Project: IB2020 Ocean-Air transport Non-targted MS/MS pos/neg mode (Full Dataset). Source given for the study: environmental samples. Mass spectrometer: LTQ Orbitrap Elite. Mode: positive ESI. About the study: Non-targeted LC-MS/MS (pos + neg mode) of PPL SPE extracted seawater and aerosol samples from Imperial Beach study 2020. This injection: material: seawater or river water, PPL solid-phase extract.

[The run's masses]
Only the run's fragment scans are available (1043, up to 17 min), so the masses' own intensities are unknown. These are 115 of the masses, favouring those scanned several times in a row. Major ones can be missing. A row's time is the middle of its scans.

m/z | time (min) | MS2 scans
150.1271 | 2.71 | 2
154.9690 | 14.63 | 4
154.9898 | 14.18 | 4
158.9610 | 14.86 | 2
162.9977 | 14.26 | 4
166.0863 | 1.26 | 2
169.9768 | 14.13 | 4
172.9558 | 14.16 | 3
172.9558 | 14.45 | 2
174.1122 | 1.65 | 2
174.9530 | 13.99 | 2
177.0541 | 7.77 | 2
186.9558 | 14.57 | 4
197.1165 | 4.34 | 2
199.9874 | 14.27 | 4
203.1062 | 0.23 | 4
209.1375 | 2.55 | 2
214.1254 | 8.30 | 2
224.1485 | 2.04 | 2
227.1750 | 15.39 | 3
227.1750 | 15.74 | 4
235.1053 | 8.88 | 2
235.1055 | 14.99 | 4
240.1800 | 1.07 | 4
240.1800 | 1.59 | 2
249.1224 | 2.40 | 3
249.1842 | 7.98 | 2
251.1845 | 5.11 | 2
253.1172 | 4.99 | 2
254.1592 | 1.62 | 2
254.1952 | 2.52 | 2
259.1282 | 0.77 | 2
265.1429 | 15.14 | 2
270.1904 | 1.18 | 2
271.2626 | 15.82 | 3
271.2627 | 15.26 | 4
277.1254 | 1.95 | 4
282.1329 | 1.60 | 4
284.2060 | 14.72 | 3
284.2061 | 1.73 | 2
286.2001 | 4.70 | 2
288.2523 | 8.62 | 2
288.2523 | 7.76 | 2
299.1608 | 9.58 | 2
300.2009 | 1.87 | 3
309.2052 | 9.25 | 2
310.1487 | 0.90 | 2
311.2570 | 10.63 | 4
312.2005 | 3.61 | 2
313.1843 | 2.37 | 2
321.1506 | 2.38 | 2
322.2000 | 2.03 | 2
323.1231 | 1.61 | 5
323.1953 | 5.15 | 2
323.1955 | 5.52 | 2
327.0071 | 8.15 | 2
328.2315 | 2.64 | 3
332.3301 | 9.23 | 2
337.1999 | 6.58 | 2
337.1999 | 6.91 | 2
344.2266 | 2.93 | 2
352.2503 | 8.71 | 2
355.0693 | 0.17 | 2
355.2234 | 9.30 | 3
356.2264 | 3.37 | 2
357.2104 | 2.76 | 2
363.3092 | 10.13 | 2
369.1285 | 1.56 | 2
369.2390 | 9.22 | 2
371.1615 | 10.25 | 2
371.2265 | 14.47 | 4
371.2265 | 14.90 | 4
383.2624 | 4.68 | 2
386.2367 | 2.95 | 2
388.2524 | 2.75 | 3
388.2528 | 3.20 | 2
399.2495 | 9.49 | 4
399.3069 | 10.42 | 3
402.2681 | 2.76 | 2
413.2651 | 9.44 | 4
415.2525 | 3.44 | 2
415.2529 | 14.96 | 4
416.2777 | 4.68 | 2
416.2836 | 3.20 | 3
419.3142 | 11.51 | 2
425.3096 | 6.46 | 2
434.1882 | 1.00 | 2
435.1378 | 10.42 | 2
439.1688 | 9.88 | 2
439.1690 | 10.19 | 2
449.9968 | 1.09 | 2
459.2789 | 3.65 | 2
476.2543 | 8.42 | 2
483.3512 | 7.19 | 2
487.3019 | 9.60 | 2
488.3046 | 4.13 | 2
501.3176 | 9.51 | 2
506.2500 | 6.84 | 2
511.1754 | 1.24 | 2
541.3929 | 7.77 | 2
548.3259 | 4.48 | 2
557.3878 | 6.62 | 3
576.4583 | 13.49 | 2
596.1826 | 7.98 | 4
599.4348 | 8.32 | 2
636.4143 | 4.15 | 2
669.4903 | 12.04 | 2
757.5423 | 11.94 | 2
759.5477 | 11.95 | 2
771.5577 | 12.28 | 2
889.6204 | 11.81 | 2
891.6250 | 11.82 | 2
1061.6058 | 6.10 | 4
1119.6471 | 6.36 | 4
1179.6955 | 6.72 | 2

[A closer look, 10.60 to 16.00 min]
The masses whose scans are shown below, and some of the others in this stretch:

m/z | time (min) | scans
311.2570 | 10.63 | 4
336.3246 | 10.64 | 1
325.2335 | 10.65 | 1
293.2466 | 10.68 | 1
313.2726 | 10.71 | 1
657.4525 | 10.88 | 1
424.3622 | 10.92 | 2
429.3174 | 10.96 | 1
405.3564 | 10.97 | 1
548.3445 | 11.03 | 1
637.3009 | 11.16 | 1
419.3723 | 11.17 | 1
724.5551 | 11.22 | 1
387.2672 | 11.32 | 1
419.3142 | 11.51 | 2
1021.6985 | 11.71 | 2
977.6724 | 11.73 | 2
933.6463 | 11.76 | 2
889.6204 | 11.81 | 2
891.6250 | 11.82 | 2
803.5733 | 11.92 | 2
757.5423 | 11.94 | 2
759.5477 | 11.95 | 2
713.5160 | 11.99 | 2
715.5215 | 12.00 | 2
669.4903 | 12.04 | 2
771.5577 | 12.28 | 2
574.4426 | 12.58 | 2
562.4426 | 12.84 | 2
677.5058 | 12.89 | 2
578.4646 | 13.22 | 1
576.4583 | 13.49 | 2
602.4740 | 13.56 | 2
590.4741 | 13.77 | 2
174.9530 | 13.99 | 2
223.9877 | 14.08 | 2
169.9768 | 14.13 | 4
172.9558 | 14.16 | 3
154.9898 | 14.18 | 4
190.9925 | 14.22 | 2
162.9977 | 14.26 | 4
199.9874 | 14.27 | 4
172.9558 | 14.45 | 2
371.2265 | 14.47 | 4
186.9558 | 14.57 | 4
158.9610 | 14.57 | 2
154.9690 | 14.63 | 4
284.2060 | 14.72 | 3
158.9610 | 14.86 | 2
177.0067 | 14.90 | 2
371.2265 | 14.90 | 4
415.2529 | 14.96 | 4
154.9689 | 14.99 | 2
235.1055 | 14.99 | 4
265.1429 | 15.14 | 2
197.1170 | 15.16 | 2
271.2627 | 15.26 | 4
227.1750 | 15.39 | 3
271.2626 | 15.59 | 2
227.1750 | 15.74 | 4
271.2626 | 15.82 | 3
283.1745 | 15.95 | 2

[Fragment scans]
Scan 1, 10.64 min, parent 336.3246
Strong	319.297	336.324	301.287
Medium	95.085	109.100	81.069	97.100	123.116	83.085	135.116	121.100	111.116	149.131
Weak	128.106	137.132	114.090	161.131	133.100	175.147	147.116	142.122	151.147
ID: Composition C22H42NO+; not identified further.
Peak assignments:
- 81.069 = C6H9+
- 83.085 = C6H11+
- 95.085 = C7H11+
- 97.100 = C7H13+
- 109.100 = C8H13+
- 111.116 = C8H15+
- 114.090 = C6H12NO+
- 121.100 = C9H13+
- 123.116 = C9H15+
- 128.106 = C7H14NO+
- 133.100 = C10H13+
- 135.116 = C10H15+
- 137.132 = C10H17+
- 142.122 = C8H16NO+
- 147.116 = C11H15+
- 149.131 = C11H17+
- 151.147 = C11H19+
- 161.131 = C12H17+
- 175.147 = C13H19+
- 301.287 = C22H37+
- 319.297 = C22H39O+
- 336.324 = C22H42NO+ precursor

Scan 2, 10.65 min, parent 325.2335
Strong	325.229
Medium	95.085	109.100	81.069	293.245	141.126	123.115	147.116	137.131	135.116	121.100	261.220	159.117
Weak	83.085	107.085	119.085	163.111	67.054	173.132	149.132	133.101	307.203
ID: By mass alone: 141.126 C9H17O+, 123.115 C9H15+, 121.100 C9H13+, 109.100 C8H13+, 107.085 C8H11+, 95.085 C7H11+, 83.085 C6H11+, 81.069 C6H9+, 67.054 C5H7+. No formula scored well. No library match.

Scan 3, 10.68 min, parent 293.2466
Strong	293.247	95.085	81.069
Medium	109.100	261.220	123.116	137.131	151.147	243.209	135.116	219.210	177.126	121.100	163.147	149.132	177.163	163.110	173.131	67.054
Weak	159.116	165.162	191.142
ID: Composition C19H33O2+; not identified further.
Peak assignments:
- 67.054 = C5H7+
- 81.069 = C6H9+
- 95.085 = C7H11+
- 109.100 = C8H13+
- 121.100 = C9H13+
- 123.116 = C9H15+
- 135.116 = C10H15+
- 137.131 = C10H17+
- 149.132 = C11H17+
- 151.147 = C11H19+
- 159.116 = C12H15+
- 163.110 = C11H15O+
- 163.147 = C12H19+
- 165.162 = C12H21+
- 177.126 = C12H17O+
- 177.163 = C13H21+
- 191.142 = C13H19O+
- 219.210 = C16H27+
- 243.209 = C18H27+
- 261.220 = C18H29O+
- 293.247 = C19H33O2+ precursor

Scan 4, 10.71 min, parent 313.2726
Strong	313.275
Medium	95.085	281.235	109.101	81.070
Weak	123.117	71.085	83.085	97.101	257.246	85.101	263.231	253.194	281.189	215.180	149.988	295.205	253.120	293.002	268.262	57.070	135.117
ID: Composition C19H37O3+; not identified further.
Peak assignments:
- 57.070 = C4H9+
- 71.085 = C5H11+
- 81.070 = C6H9+
- 83.085 = C6H11+
- 85.101 = C6H13+
- 95.085 = C7H11+
- 97.101 = C7H13+
- 109.101 = C8H13+
- 123.117 = C9H15+
- 257.246 = C16H33O2+
- 313.275 = C19H37O3+ precursor

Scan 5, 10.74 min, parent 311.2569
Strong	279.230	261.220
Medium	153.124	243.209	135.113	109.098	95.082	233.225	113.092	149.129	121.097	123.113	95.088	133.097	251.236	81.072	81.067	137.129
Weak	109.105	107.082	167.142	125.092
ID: Composition C19H35O3+; not identified further.

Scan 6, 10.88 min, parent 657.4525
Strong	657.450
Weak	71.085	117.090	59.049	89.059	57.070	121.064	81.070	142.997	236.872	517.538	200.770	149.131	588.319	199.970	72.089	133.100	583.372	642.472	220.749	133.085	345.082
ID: Tentatively CCCCCCCCC=CCCCCCCCC(=O)OCCOCCOCCOCCOCCOCCOCCOCCO or a related isomer (C34H66O10, [M+Na]+). This ion alone may not settle the call.
Peak assignments:
- 57.070 = C4H9+
- 59.049 = C3H7O+
- 71.085 = C5H11+
- 81.070 = C6H9+
- 117.090 = C6H13O2+
- 121.064 = C8H9O+
- 133.100 = C10H13+
- 142.997 = C5H3O5+
- 149.131 = C11H17+
- 657.450 = C34H66NaO10+ precursor

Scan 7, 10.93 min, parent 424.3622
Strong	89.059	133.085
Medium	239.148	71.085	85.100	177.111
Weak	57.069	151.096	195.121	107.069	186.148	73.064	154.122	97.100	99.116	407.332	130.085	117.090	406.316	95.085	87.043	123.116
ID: Likely Laureth-5, CCCCCCCCCCCCOCCOCCOCCOCCOCCO or a close isomer (C22H46O6, [M+NH4]+).
Peak assignments:
- 57.069 = C4H9+
- 71.085 = C5H11+
- 85.100 = C6H13+
- 107.069 = C4H11O3+
- 151.096 = C6H15O4+
- 195.121 = C8H19O5+
- 239.148 = C10H23O6+

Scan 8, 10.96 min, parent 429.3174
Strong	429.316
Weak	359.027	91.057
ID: Appears at about the same time as scan 7, and together they fit one molecule, C22H46O6, as [M+NH4]+ there and [M+Na]+ here. The ion is then C22H46NaO6+.

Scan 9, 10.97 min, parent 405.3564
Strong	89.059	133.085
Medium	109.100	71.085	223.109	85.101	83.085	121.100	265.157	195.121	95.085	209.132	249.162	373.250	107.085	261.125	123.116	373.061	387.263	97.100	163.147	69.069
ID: Tentatively 2-[2-[2-(2-pentadecoxyethoxy)ethoxy]ethoxy]ethanol, CCCCCCCCCCCCCCCOCCOCCOCCOCCO or a related isomer (C23H48O5, [M+H]+). A better scan would help confirm this.
Peak assignments:
- 69.069 = C5H9+
- 71.085 = C5H11+
- 83.085 = C6H11+
- 85.101 = C6H13+
- 95.085 = C7H11+
- 97.100 = C7H13+
- 107.085 = C8H11+
- 109.100 = C8H13+
- 121.100 = C9H13+
- 123.116 = C9H15+
- 163.147 = C12H19+
- 195.121 = C8H19O5+

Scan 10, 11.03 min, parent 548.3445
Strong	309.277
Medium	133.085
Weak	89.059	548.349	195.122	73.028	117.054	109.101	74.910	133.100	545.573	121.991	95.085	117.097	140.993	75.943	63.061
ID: By mass alone: 133.085 C6H13O3+, 117.054 C5H9O3+, 89.059 C4H9O2+, 73.028 C3H5O2+. No formula scored well. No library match.

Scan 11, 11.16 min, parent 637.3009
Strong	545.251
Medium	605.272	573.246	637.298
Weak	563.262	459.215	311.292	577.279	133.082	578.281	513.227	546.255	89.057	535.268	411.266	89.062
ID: Likely formula C37H40N4O6 ([M+H]+, ion C37H41N4O6+). Class: Tetrapyrroles and derivatives.
Ranked candidates for C37H40N4O6 [M+H]+:
- C=Cc1c(C)c2cc3nc(c(CC(=O)OC)c4nc(cc5[nH]c(cc1[nH]2)c(C)c5CC)C(C)=C4C(=O)OC)C(=CCC(=O)OC)C3C (26%)
- C=Cc1c(C)c2cc3nc(c(CCC(=O)OC)c4nc(cc5[nH]c(cc1[nH]2)c(C)c5CC)C(C)=C4C(=O)OC)C(CCC(=O)O)=C3C (3%)
- not listed (71%)
Peak assignments:
- 459.215 = C30H27N4O+
- 545.251 = C34H33N4O3+
- 563.262 = C34H35N4O4+
- 573.246 = C35H33N4O4+
- 605.272 = C36H37N4O5+
- 637.298 = C37H41N4O6+ precursor

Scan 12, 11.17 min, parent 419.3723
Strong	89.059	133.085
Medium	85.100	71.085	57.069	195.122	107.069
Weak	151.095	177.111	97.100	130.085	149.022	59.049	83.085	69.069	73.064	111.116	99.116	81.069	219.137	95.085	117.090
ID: Likely formula C24H50O5 ([M+H]+, ion C24H51O5+).
Ranked candidates for C24H50O5 [M+H]+:
- 2-[2-[2-(2-hexadecoxyethoxy)ethoxy]ethoxy]ethanol, CCCCCCCCCCCCCCCCOCCOCCOCCOCCO (49%)
- not listed (51%)
Peak assignments:
- 57.069 = C4H9+
- 71.085 = C5H11+
- 85.100 = C6H13+
- 97.100 = C7H13+
- 107.069 = C4H11O3+
- 151.095 = C6H15O4+
- 195.122 = C8H19O5+

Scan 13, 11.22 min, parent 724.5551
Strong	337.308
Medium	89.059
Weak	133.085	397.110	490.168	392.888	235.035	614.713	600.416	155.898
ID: By mass alone: 133.085 C6H13O3+, 89.059 C4H9O2+. Formula candidates: C38H78NO11+, score 0.24. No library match.

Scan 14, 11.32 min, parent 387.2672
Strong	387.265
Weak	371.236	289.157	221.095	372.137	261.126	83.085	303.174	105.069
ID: Formula only (level 4): ion C28H35O+; adduct uncertain.
Peak assignments:
- 83.085 = C6H11+
- 105.069 = C8H9+
- 221.095 = C16H13O+
- 261.126 = C19H17O+
- 289.157 = C21H21O+
- 371.236 = C27H31O+
- 387.265 = C28H35O+ precursor

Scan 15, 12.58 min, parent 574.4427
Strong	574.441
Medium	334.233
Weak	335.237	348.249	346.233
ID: Likely formula C33H61NO5 ([M+Na]+, ion C33H61NNaO5+).
Ranked candidates for C33H61NO5 [M+Na]+:
- CC(C)CCCCCCCC=CCCC(=O)OC(CCCCCCCCCCC(C)C)CC(=O)NCC(=O)O (24%)
- 2-[8-[(Z)-pentadec-9-enoyl]oxyhexadecanoylamino]acetic acid, CCCCCC=CCCCCCCCC(=O)OC(CCCCCCCC)CCCCCCC(=O)NCC(=O)O (13%)
- not listed (63%)
Peak assignments:
- 334.233 = C18H33NNaO3+
- 346.233 = C19H33NNaO3+
- 348.249 = C19H35NNaO3+
- 574.441 = C33H61NNaO5+ precursor

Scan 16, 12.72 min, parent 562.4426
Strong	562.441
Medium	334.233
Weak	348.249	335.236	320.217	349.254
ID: Likely formula C32H61NO5 ([M+Na]+, ion C32H61NNaO5+).
Ranked candidates for C32H61NO5 [M+Na]+:
- 2-(8-tetradecanoyloxyhexadecanoylamino)acetic acid, CCCCCCCCCCCCCC(=O)OC(CCCCCCCC)CCCCCCC(=O)NCC(=O)O (14%)
- CC(C)CCCCCCCCCCC(=O)OC(CCCCCCCCCCC(C)C)CC(=O)NCC(=O)O (7%)
- CCCCCCCCCCCCCC(=O)OC(CCCCCCCCCCCCC)CC(=O)NCC(=O)O (in silico) (6%)
- not listed (73%)
Peak assignments:
- 320.217 = C17H31NNaO3+
- 334.233 = C18H33NNaO3+
- 348.249 = C19H35NNaO3+
- 562.441 = C32H61NNaO5+ precursor

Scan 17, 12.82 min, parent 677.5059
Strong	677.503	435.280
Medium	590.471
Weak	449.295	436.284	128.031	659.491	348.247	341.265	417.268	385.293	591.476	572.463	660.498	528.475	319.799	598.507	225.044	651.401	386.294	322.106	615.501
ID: Likely formula C37H70N2O7 ([M+Na]+, ion C37H70N2NaO7+). Class: Carboxylic acids and derivatives.
Ranked candidates for C37H70N2O7 [M+Na]+:
- CC(C)CCCCCCCCCCCC(=O)OC(CCCCCCCCCCCC(C)C)CC(=O)NCC(=O)NC(CO)C(=O)O (48%)
- NAGlySer 15:0/17:0, CCCCCCCCCCCCCCC(=O)OC(CCCCCCCC)CCCCCCCC(=O)NCC(=O)NC(CO)C(=O)O (7%)
- CCCC(C)CCCCCCCCCC(CC(=O)NCC(=O)NC(CO)C(=O)O)OC(=O)CCCCCCCCCCCC(C)C (5%)
- not listed (40%)
Peak assignments:
- 128.031 = C3H7NNaO3+
- 341.265 = C18H38NaO4+
- 385.293 = C22H41O5+
- 417.268 = C22H38N2NaO4+
- 435.280 = C22H40N2NaO5+
- 449.295 = C23H42N2NaO5+
- 590.471 = C34H65NNaO5+
- 659.491 = C37H68N2NaO6+
- 677.503 = C37H70N2NaO7+ precursor

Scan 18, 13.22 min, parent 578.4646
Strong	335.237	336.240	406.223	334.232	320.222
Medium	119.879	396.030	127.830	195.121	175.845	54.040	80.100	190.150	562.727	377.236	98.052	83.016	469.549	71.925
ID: Composition C33H63NNaO5+; not identified further. The selected precursor is its M+2 isotope peak.

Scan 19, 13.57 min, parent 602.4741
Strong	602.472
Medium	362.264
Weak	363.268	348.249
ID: Likely formula C35H65NO5 ([M+Na]+, ion C35H65NNaO5+).
Ranked candidates for C35H65NO5 [M+Na]+:
- COC(=O)CNC(=O)CC(CCCCCCCCCCCC(C)C)OC(=O)CCC=CCCCCCCCC(C)C (13%)
- 2-[9-[(Z)-pentadec-9-enoyl]oxyoctadecanoylamino]acetic acid, CCCCCC=CCCCCCCCC(=O)OC(CCCCCCCCC)CCCCCCCC(=O)NCC(=O)O (12%)
- CC(C)CCCCCCCC=CCCC(=O)OC(CCCCCCCCCCCCC(C)C)CC(=O)NCC(=O)O (in silico) (7%)
- not listed (68%)
Peak assignments:
- 362.264 = C20H37NNaO3+
- 602.472 = C35H65NNaO5+ precursor

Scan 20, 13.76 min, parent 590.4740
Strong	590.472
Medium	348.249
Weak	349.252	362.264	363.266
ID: Likely formula C34H65NO5 ([M+Na]+, ion C34H65NNaO5+). Class: Carboxylic acids and derivatives.
Peak assignments:
- 348.249 = C19H35NNaO3+
- 362.264 = C20H37NNaO3+
- 590.472 = C34H65NNaO5+ precursor

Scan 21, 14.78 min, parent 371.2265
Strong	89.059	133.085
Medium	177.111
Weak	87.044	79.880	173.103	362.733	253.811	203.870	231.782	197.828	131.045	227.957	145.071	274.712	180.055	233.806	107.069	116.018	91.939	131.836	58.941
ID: Octaethylene glycol, OCCOCCOCCOCCOCCOCCOCCOCCO or a close isomer (C16H34O9, [M+H]+). Class: Organooxygen compounds.
Ranked candidates for C16H34O9 [M+H]+:
- Octaethylene glycol, OCCOCCOCCOCCOCCOCCOCCOCCO (45%)
- not listed (55%)
Peak assignments:
- 87.044 = C4H7O2+
- 89.059 = C4H9O2+
- 133.085 = C6H13O3+
- 177.111 = C8H17O4+

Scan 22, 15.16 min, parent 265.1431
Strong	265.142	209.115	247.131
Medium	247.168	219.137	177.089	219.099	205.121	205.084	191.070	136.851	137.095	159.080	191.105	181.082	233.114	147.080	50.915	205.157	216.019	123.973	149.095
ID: Likely formula C15H20O4 ([M+H]+, ion C15H21O4+).
Peak assignments:
- 137.095 = C9H13O+
- 147.080 = C10H11O+
- 149.095 = C10H13O+
- 159.080 = C11H11O+
- 177.089 = C11H13O2+
- 191.105 = C12H15O2+
- 205.084 = C12H13O3+
- 205.121 = C13H17O2+
- 209.115 = C12H17O3+
- 219.099 = C13H15O3+
- 219.137 = C14H19O2+
- 247.131 = C15H19O3+
- 265.142 = C15H21O4+ precursor

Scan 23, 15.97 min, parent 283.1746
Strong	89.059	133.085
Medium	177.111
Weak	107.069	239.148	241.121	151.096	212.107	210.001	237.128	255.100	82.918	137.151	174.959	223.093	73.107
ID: Composition C12H27O7+; not identified further. Possibly formed in the source.
Peak assignments:
- 89.059 = C4H9O2+
- 107.069 = C4H11O3+
- 133.085 = C6H13O3+
- 151.096 = C6H15O4+
- 177.111 = C8H17O4+
- 239.148 = C10H23O6+

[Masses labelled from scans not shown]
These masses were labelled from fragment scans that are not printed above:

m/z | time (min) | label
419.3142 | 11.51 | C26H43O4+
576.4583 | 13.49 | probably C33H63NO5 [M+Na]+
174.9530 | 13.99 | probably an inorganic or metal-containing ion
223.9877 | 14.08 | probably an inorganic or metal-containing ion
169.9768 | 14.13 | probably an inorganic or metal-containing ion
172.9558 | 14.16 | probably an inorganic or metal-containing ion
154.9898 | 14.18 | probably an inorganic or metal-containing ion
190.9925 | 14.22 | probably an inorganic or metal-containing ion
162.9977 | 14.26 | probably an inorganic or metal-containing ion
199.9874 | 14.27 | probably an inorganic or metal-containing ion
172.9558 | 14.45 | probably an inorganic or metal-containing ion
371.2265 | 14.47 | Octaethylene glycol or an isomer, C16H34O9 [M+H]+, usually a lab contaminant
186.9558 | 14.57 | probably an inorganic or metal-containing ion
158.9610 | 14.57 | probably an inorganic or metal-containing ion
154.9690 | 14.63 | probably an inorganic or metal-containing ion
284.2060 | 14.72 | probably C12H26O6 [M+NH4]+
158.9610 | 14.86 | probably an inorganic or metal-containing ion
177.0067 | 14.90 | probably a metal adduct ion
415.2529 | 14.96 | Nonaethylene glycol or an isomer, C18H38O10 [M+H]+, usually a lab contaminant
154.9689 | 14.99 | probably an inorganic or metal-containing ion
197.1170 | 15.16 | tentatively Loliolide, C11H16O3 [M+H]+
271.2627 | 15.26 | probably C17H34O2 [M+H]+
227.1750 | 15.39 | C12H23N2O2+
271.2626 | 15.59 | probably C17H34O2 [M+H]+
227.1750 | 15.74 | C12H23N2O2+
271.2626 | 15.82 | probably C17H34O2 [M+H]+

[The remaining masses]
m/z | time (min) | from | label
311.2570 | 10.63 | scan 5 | probably C19H35O3+
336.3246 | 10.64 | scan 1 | C22H42NO+
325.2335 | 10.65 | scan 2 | not assigned
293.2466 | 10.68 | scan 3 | C19H33O2+
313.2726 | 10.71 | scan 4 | C19H37O3+
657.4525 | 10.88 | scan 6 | tentatively CCCCCCCCC=CCCCCCCCC(=O)OCCOCCOCCOCCOCCOCCOCCOCCO or an isomer, C34H66O10 [M+Na]+, usually a lab contaminant
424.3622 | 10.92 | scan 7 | likely Laureth-5 or an isomer, C22H46O6 [M+NH4]+, usually a lab contaminant
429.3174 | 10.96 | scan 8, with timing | probably [M+Na]+ of the molecule that gives 424.3622 (likely Laureth-5 or an isomer), usually a lab contaminant
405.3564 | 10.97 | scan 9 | tentatively 2-[2-[2-(2-pentadecoxyethoxy)ethoxy]ethoxy]ethanol or an isomer, C23H48O5 [M+H]+, usually a lab contaminant
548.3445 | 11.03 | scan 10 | not assigned
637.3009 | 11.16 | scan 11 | probably C37H40N4O6 [M+H]+
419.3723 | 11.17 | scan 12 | probably C24H50O5 [M+H]+
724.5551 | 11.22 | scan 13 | not assigned
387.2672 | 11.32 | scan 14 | C28H35O+
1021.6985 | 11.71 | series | likely a PEG-type polymer or detergent, one of a series with steps of C2H4O
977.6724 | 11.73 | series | likely a PEG-type polymer or detergent, one of a series with steps of C2H4O
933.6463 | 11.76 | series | likely a PEG-type polymer or detergent, one of a series with steps of C2H4O
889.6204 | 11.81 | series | likely a PEG-type polymer or detergent, one of a series with steps of C2H4O
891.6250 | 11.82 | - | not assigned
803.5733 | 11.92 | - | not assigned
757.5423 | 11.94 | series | likely a PEG-type polymer or detergent, one of a series with steps of C2H4O
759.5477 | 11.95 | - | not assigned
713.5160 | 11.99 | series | likely a PEG-type polymer or detergent, one of a series with steps of C2H4O
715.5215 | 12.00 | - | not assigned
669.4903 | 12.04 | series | likely a PEG-type polymer or detergent, one of a series with steps of C2H4O
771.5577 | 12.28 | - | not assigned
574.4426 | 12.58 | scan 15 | probably C33H61NO5 [M+Na]+
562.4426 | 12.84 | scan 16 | probably C32H61NO5 [M+Na]+
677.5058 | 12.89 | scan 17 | probably C37H70N2O7 [M+Na]+
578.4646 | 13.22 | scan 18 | perhaps an isotope peak of C33H63NNaO5+
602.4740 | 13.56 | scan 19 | probably C35H65NO5 [M+Na]+
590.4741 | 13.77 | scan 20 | probably C34H65NO5 [M+Na]+
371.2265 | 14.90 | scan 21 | Octaethylene glycol or an isomer, C16H34O9 [M+H]+, usually a lab contaminant
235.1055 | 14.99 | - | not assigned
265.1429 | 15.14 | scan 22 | probably C15H20O4 [M+H]+
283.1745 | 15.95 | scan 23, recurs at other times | C12H27O7+ (perhaps background, or a peak's tail)

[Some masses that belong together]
- At 10.92 min, 2 masses probably come from one molecule, likely Laureth-5 or an isomer (C22H46O6), usually a lab contaminant: 424.3622 [M+NH4]+ and 429.3174 [M+Na]+.